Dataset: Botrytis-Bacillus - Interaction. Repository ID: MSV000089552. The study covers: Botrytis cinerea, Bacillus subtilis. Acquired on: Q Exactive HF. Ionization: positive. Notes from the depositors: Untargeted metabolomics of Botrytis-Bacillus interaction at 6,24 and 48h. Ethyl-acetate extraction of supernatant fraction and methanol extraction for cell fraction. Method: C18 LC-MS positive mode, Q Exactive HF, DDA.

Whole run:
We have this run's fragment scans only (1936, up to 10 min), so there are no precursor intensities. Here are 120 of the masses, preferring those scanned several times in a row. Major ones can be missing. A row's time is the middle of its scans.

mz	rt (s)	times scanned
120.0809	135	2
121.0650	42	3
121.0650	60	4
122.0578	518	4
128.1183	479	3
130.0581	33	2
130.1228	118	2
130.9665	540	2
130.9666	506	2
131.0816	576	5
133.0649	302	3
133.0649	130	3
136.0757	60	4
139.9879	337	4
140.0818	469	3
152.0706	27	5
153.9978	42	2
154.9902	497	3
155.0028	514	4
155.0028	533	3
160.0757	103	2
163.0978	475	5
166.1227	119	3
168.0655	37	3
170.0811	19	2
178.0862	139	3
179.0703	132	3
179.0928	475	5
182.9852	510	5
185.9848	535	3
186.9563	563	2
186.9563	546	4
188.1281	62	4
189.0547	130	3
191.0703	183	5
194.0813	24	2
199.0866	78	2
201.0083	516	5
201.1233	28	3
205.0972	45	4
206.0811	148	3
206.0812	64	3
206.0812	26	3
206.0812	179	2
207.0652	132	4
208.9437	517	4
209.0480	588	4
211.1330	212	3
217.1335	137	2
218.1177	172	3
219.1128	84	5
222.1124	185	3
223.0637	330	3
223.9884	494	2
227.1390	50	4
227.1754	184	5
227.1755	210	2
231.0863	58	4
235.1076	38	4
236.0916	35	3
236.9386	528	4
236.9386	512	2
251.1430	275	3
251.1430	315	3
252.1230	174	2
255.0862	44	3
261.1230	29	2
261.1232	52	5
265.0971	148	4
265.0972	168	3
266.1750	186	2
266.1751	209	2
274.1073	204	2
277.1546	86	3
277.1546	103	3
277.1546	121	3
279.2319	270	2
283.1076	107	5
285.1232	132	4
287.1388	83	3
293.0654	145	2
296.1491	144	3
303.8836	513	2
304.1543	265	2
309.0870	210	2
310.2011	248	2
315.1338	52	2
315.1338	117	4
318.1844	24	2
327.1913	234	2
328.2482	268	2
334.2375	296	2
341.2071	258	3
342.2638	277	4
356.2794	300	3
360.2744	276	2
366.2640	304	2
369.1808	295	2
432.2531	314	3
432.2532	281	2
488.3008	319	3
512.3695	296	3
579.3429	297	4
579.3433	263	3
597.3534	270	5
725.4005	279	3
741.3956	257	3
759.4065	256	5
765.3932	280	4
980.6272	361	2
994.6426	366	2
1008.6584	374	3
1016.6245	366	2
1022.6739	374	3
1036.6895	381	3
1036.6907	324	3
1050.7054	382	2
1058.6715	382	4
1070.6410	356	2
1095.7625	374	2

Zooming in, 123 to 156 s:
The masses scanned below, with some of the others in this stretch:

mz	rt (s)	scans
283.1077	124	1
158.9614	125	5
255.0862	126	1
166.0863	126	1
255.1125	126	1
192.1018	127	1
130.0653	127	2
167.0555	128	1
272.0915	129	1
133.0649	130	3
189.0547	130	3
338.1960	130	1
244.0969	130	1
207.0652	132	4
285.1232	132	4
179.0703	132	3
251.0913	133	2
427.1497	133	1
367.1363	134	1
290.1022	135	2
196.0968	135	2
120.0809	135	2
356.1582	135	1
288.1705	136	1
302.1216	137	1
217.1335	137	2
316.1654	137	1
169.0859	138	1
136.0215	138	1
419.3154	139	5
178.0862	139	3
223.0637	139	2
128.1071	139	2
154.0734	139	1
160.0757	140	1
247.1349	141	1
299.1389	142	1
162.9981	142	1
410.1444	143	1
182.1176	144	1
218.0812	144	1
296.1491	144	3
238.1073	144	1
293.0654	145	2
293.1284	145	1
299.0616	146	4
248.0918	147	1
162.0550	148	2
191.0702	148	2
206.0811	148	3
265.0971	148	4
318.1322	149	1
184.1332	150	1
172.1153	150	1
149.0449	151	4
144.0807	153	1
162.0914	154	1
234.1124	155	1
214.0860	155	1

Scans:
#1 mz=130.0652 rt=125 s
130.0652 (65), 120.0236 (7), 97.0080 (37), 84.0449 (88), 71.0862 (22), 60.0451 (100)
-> Tentative composition C9H8N+. This scan alone may not settle the call. Much of the strong signal is not assigned to this ion.

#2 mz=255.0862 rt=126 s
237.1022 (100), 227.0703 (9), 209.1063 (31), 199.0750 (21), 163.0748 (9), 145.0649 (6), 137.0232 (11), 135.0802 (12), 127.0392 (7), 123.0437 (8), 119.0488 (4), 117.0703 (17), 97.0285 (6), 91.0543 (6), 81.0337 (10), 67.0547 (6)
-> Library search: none. No formula scored well. Small ions: 137.0232 C7H5O3+, 127.0392 C6H7O3+, 117.0703 C9H9+, 97.0285 C5H5O2+, 91.0543 C7H7+, 81.0337 C5H5O+, 67.0547 C5H7+.

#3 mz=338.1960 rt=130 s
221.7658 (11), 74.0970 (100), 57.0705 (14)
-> Tentative composition C18H28NO5+. (p = 0.71).
Peak formulas, by exact mass:
  57.0705: C4H9+
  74.0970: C4H12N+

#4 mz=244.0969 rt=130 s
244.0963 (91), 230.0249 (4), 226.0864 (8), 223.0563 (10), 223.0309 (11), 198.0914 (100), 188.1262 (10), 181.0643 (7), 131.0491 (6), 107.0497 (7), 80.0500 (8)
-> Likely formula C14H13NO3 ([M+H]+, ion C14H14NO3+). (p = 0.82).
Peak formulas, by exact mass:
  80.0500: C5H6N+ (C9H8O3 lost)
  107.0497: C7H7O+ (C7H7NO2 lost)
  131.0491: C9H7O+ (C5H7NO2 lost)
  181.0643: C13H9O+ (CH5NO2 lost)
  198.0914: C13H12NO+ (CH2O2 lost)
  226.0864: C14H12NO2+ (H2O lost)
  244.0963: C14H14NO3+ (precursor)

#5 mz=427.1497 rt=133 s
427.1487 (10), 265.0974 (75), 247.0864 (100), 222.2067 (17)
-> Tentative composition C22H23N2O7+. (p = 0.71).
Peak formulas, by exact mass:
  247.0864: C16H11N2O+ (C6H12O6 lost)
  265.0974: C16H13N2O2+ (C6H10O5 lost)
  427.1487: C22H23N2O7+ (precursor)

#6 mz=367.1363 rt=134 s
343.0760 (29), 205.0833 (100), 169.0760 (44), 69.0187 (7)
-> Tentative composition C16H24NaO8+. (p = 0.81).
Peak formulas, by exact mass:
  205.0833: C10H14NaO3+ (C6H10O5 lost)

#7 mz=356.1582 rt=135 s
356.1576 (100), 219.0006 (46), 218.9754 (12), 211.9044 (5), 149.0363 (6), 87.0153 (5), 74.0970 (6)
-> Ion formula C17H23N3NaO4+; adduct and structure open. This ion alone may not settle the call.

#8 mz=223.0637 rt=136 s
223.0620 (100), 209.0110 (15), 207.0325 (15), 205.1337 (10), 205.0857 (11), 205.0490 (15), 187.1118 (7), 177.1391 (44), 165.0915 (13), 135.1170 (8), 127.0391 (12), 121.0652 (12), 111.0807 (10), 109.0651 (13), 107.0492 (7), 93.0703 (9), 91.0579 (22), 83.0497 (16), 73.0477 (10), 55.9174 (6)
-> Likely siloxane background ion. This scan alone may not settle the call. (p = 0.93)

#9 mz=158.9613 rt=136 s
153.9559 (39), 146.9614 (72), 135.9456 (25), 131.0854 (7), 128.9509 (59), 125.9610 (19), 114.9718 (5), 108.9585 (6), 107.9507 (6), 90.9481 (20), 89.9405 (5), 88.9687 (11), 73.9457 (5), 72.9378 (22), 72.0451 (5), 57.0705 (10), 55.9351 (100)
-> Likely salt cluster ion. (p = 0.80)

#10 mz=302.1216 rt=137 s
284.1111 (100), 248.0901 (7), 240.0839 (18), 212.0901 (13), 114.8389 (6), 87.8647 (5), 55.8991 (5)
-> Tentative composition C16H17N2O4+. The selected precursor is its M+1 isotope peak.

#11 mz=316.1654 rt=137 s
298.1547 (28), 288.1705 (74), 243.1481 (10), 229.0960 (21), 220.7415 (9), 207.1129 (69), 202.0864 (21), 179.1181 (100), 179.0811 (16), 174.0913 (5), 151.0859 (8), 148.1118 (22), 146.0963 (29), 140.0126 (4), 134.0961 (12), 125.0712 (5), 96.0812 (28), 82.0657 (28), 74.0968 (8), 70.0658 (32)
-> Likely formula C17H21N3O3 ([M+H]+, ion C17H22N3O3+). (p = 0.76).
Peak formulas, by exact mass:
  70.0658: C4H8N+
  74.0968: C4H12N+
  82.0657: C5H8N+
  96.0812: C6H10N+
  125.0712: C6H9N2O+ (C11H13NO2 lost)
  134.0961: C9H12N+ (C8H10N2O3 lost)
  146.0963: C10H12N+ (C7H10N2O3 lost)
  148.1118: C10H14N+ (C7H8N2O3 lost)
  151.0859: C8H11N2O+ (C9H11NO2 lost)
  174.0913: C11H12NO+ (C6H10N2O2 lost)
  179.0811: C9H11N2O2+ (C8H11NO lost)
  179.1181: C10H15N2O+ (C7H7NO2 lost)
  202.0864: C12H12NO2+ (C5H10N2O lost)
  207.1129: C11H15N2O2+ (C6H7NO lost)
  288.1705: C16H22N3O2+ (CO lost)
  298.1547: C17H20N3O2+ (H2O lost)

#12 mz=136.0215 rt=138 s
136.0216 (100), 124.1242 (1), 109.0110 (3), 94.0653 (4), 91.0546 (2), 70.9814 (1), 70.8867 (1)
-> Tentative composition C7H6NS+.

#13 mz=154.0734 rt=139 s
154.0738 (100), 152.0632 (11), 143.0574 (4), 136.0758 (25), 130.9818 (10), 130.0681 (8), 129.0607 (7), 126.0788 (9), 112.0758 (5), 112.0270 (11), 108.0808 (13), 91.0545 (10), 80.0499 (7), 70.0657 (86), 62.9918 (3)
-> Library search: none. No formula scored well. Neutral losses: CO to 126.0788, C3H6 to 112.0270. Small ions: 112.0758 C6H10NO+, 108.0808 C7H10N+, 80.0499 C5H6N+.

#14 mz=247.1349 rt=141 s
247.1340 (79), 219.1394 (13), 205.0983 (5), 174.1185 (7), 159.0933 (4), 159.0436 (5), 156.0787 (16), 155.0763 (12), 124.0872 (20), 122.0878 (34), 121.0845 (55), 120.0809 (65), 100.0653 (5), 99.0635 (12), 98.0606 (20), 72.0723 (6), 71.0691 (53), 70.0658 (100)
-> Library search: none. No formula scored well. Neutral losses: CO to 219.1394. Small ions: 124.0872 C6H10N3+.

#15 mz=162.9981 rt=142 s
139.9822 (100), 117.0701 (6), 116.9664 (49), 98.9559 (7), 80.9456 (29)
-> Likely inorganic or metal-containing ion. (p = 0.80)

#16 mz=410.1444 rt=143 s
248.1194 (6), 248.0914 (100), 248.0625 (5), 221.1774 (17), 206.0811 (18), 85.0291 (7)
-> Likely formula C19H23NO9 ([M+H]+, ion C19H24NO9+). (p = 0.86).
Peak formulas, by exact mass:
  85.0291: C4H5O2+
  206.0811: C11H12NO3+
  248.0914: C13H14NO4+ (C6H10O5 lost)

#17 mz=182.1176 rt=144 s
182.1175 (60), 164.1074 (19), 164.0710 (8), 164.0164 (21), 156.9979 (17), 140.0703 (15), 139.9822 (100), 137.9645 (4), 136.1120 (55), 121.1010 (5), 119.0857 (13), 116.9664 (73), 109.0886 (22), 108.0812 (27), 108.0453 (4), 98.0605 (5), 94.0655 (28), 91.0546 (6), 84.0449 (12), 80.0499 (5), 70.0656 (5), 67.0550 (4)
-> Ion formula C10H16NO2+; adduct and structure open.

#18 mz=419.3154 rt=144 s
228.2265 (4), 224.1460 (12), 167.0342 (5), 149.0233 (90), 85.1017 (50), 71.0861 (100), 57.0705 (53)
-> Likely formula C26H42O4 ([M+H]+, ion C26H43O4+). (p = 0.97). Likely class: Benzene and substituted derivatives.
Peak formulas, by exact mass:
  57.0705: C4H9+
  71.0861: C5H11+
  85.1017: C6H13+
  149.0233: C8H5O3+
  167.0342: C8H7O4+

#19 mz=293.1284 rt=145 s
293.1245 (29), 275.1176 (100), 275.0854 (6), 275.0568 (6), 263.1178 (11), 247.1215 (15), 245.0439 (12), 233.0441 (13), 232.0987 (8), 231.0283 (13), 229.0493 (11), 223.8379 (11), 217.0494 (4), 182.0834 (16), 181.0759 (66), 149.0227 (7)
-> Ion formula C18H17N2O2+; adduct and structure open. (p = 1.00).
Peak formulas, by exact mass:
  181.0759: C12H9N2+ (C6H8O2 lost)
  182.0834: C12H10N2+•
  263.1178: C17H15N2O+ (CH2O lost)
  275.1176: C18H15N2O+ (H2O lost)

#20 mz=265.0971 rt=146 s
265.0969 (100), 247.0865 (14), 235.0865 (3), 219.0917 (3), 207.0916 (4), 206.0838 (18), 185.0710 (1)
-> Likely Perlolyrine, OCc1ccc(-c2nccc3c2[nH]c2ccccc23)o1 (C16H12N2O2, [M+H]+). (p = 0.74).
Chance of each structure for C16H12N2O2 [M+H]+:
  Perlolyrine, OCc1ccc(-c2nccc3c2[nH]c2ccccc23)o1 (0.74)
  something else (0.26)
Peak formulas, by exact mass:
  185.0710: C11H9N2O+ (C5H4O lost)
  206.0838: C14H10N2+•
  207.0916: C14H11N2+ (C2H2O2 lost)
  219.0917: C15H11N2+ (CH2O2 lost)
  235.0865: C15H11N2O+ (CH2O lost)
  247.0865: C16H11N2O+ (H2O lost)
  265.0969: C16H13N2O2+ (precursor)

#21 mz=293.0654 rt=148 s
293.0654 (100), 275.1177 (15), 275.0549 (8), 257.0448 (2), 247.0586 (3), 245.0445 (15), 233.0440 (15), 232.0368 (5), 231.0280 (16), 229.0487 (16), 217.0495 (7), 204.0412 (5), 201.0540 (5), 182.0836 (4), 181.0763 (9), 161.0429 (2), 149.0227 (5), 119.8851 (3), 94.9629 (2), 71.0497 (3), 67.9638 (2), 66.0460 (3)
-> Likely formula C14H12O7 ([M+H]+, ion C14H13O7+).

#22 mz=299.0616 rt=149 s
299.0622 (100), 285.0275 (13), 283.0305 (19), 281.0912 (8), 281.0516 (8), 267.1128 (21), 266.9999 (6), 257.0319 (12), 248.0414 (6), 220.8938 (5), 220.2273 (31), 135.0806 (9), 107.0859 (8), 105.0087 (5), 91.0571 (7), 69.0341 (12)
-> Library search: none. No formula scored well. Neutral losses: H2O to 281.0516.

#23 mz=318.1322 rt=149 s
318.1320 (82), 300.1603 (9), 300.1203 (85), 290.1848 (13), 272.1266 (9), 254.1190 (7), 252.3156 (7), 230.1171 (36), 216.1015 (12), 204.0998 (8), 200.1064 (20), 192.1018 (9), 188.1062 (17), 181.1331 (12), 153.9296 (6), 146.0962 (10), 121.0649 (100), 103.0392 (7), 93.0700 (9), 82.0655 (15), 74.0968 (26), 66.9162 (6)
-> Ion formula C15H21NNaO5+; adduct and structure open. This ion alone may not settle the call. (p = 0.92).
Peak formulas, by exact mass:
  74.0968: C4H12N+
  82.0655: C5H8N+
  93.0700: C7H9+
  103.0392: C4H7O3+
  121.0649: C8H9O+ (C7H12NNaO4 lost)
  146.0962: C10H12N+ (C5H9NaO5 lost)
  192.1018: C11H14NO2+ (C4H7NaO3 lost)
  200.1064: C13H14NO+
  204.0998: C10H15NNaO2+ (C5H6O3 lost)
  216.1015: C13H14NO2+
  230.1171: C14H16NO2+
  272.1266: C14H19NNaO3+ (CH2O2 lost)
  300.1203: C15H19NNaO4+ (H2O lost)
  318.1320: C15H21NNaO5+ (precursor)

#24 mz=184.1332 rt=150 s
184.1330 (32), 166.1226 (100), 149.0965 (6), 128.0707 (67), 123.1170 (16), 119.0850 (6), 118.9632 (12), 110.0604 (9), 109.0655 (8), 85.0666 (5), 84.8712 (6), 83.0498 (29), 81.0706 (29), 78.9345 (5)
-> Likely formula C10H17NO2 ([M+H]+, ion C10H18NO2+). (p = 0.86).
Peak formulas, by exact mass:
  81.0706: C6H9+ (C4H9NO2 lost)
  83.0498: C5H7O+ (C5H11NO lost)
  109.0655: C7H9O+ (C3H9NO lost)
  110.0604: C6H8NO+ (C4H10O lost)
  119.0850: C9H11+
  123.1170: C9H15+ (CH3NO2 lost)
  128.0707: C6H10NO2+ (C4H8 lost)
  149.0965: C10H13O+ (H2O + NH3 lost)
  166.1226: C10H16NO+ (H2O lost)
  184.1330: C10H18NO2+ (precursor)

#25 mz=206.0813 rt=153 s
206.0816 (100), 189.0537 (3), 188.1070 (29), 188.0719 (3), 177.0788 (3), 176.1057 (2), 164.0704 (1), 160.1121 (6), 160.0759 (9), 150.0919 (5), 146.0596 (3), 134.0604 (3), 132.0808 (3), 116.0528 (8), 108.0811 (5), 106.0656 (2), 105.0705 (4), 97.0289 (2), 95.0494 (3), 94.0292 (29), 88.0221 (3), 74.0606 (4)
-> Tentative composition C11H12NO3+. (p = 0.66).
Peak formulas, by exact mass:
  74.0606: C3H8NO+ (C8H4O2 lost)
  94.0292: C5H4NO+ (C6H8O2 lost)
  95.0494: C6H7O+ (C5H5NO2 lost)
  97.0289: C5H5O2+ (C6H7NO lost)
  105.0705: C8H9+ (C3H3NO3 lost)
  106.0656: C7H8N+ (C4H4O3 lost)
  108.0811: C7H10N+ (C4H2O3 lost)
  132.0808: C9H10N+ (C2H2O3 lost)
  134.0604: C8H8NO+ (C3H4O2 lost)
  146.0596: C9H8NO+ (C2H4O2 lost)
  150.0919: C9H12NO+ (C2O2 lost)
  160.0759: C10H10NO+ (CH2O2 lost)
  164.0704: C9H10NO2+ (C2H2O lost)
  177.0788: C10H11NO2+•
  188.0719: C11H10NO2+ (H2O lost)
  206.0816: C11H12NO3+ (precursor)

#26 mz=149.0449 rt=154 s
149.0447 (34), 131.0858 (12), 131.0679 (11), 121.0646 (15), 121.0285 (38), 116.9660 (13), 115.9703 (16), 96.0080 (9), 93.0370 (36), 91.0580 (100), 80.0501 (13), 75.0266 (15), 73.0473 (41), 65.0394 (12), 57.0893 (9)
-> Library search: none. No formula scored well. Small ions: 80.0501 C5H6N+.

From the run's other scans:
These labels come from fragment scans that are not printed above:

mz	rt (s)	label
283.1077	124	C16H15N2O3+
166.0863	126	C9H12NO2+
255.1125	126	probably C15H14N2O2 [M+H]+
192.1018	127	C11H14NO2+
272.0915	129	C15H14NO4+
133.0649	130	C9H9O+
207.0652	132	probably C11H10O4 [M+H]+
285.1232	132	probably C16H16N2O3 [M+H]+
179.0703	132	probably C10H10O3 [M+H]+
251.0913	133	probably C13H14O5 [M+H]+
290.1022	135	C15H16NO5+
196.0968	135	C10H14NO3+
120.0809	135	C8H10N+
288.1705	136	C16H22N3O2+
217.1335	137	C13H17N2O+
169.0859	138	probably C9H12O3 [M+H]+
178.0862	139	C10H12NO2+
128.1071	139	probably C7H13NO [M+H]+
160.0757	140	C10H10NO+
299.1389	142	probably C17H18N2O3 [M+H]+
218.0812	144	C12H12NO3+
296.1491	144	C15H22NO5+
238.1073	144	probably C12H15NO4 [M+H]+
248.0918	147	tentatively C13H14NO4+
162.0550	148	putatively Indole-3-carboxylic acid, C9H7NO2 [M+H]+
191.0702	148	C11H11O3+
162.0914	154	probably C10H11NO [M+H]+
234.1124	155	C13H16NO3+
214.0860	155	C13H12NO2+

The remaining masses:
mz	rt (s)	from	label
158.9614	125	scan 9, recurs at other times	probably a salt cluster ion (perhaps background, or a peak's tail)
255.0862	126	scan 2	unlabelled
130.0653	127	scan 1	tentatively C9H8N+ (the spectrum may be mixed)
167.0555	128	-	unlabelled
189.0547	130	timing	probably [M+H-H2O]+ of the molecule that gives 207.0652 (C11H10O4)
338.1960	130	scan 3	tentatively C18H28NO5+
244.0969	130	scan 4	probably C14H13NO3 [M+H]+
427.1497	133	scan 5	tentatively C22H23N2O7+
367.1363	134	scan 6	tentatively C16H24NaO8+
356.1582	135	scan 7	probably C17H23N3NaO4+
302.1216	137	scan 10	perhaps an isotope peak of C16H17N2O4+
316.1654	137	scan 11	probably C17H21N3O3 [M+H]+
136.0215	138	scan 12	tentatively C7H6NS+
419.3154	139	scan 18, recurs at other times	probably C26H42O4 [M+H]+ (perhaps background, or a peak's tail)
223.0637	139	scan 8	probably a siloxane background ion
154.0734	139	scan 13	unlabelled
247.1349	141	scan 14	unlabelled
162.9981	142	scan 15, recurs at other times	probably an inorganic or metal-containing ion (perhaps background, or a peak's tail)
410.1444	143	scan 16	probably C19H23NO9 [M+H]+
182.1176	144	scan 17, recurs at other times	probably C10H16NO2+ (perhaps background, or a peak's tail)
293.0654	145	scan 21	probably C14H12O7 [M+H]+
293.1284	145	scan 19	C18H17N2O2+
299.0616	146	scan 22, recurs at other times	unlabelled (perhaps background, or a peak's tail)
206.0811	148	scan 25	tentatively C11H12NO3+
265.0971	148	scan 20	likely Perlolyrine, C16H12N2O2 [M+H]+
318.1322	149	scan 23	probably C15H21NNaO5+
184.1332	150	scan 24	probably C10H17NO2 [M+H]+
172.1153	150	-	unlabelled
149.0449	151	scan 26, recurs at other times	unlabelled (perhaps background, or a peak's tail)
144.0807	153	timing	probably [M+H-H2O]+ of the molecule that gives 162.0914 (C10H11NO)

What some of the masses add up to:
- At 132 s, 2 masses probably come from one molecule, C11H10O4: 207.0652 [M+H]+ and 189.0547 [M+H-H2O]+.
- At 154 s, 2 masses probably come from one molecule, C10H11NO: 162.0914 [M+H]+ and 144.0807 [M+H-H2O]+.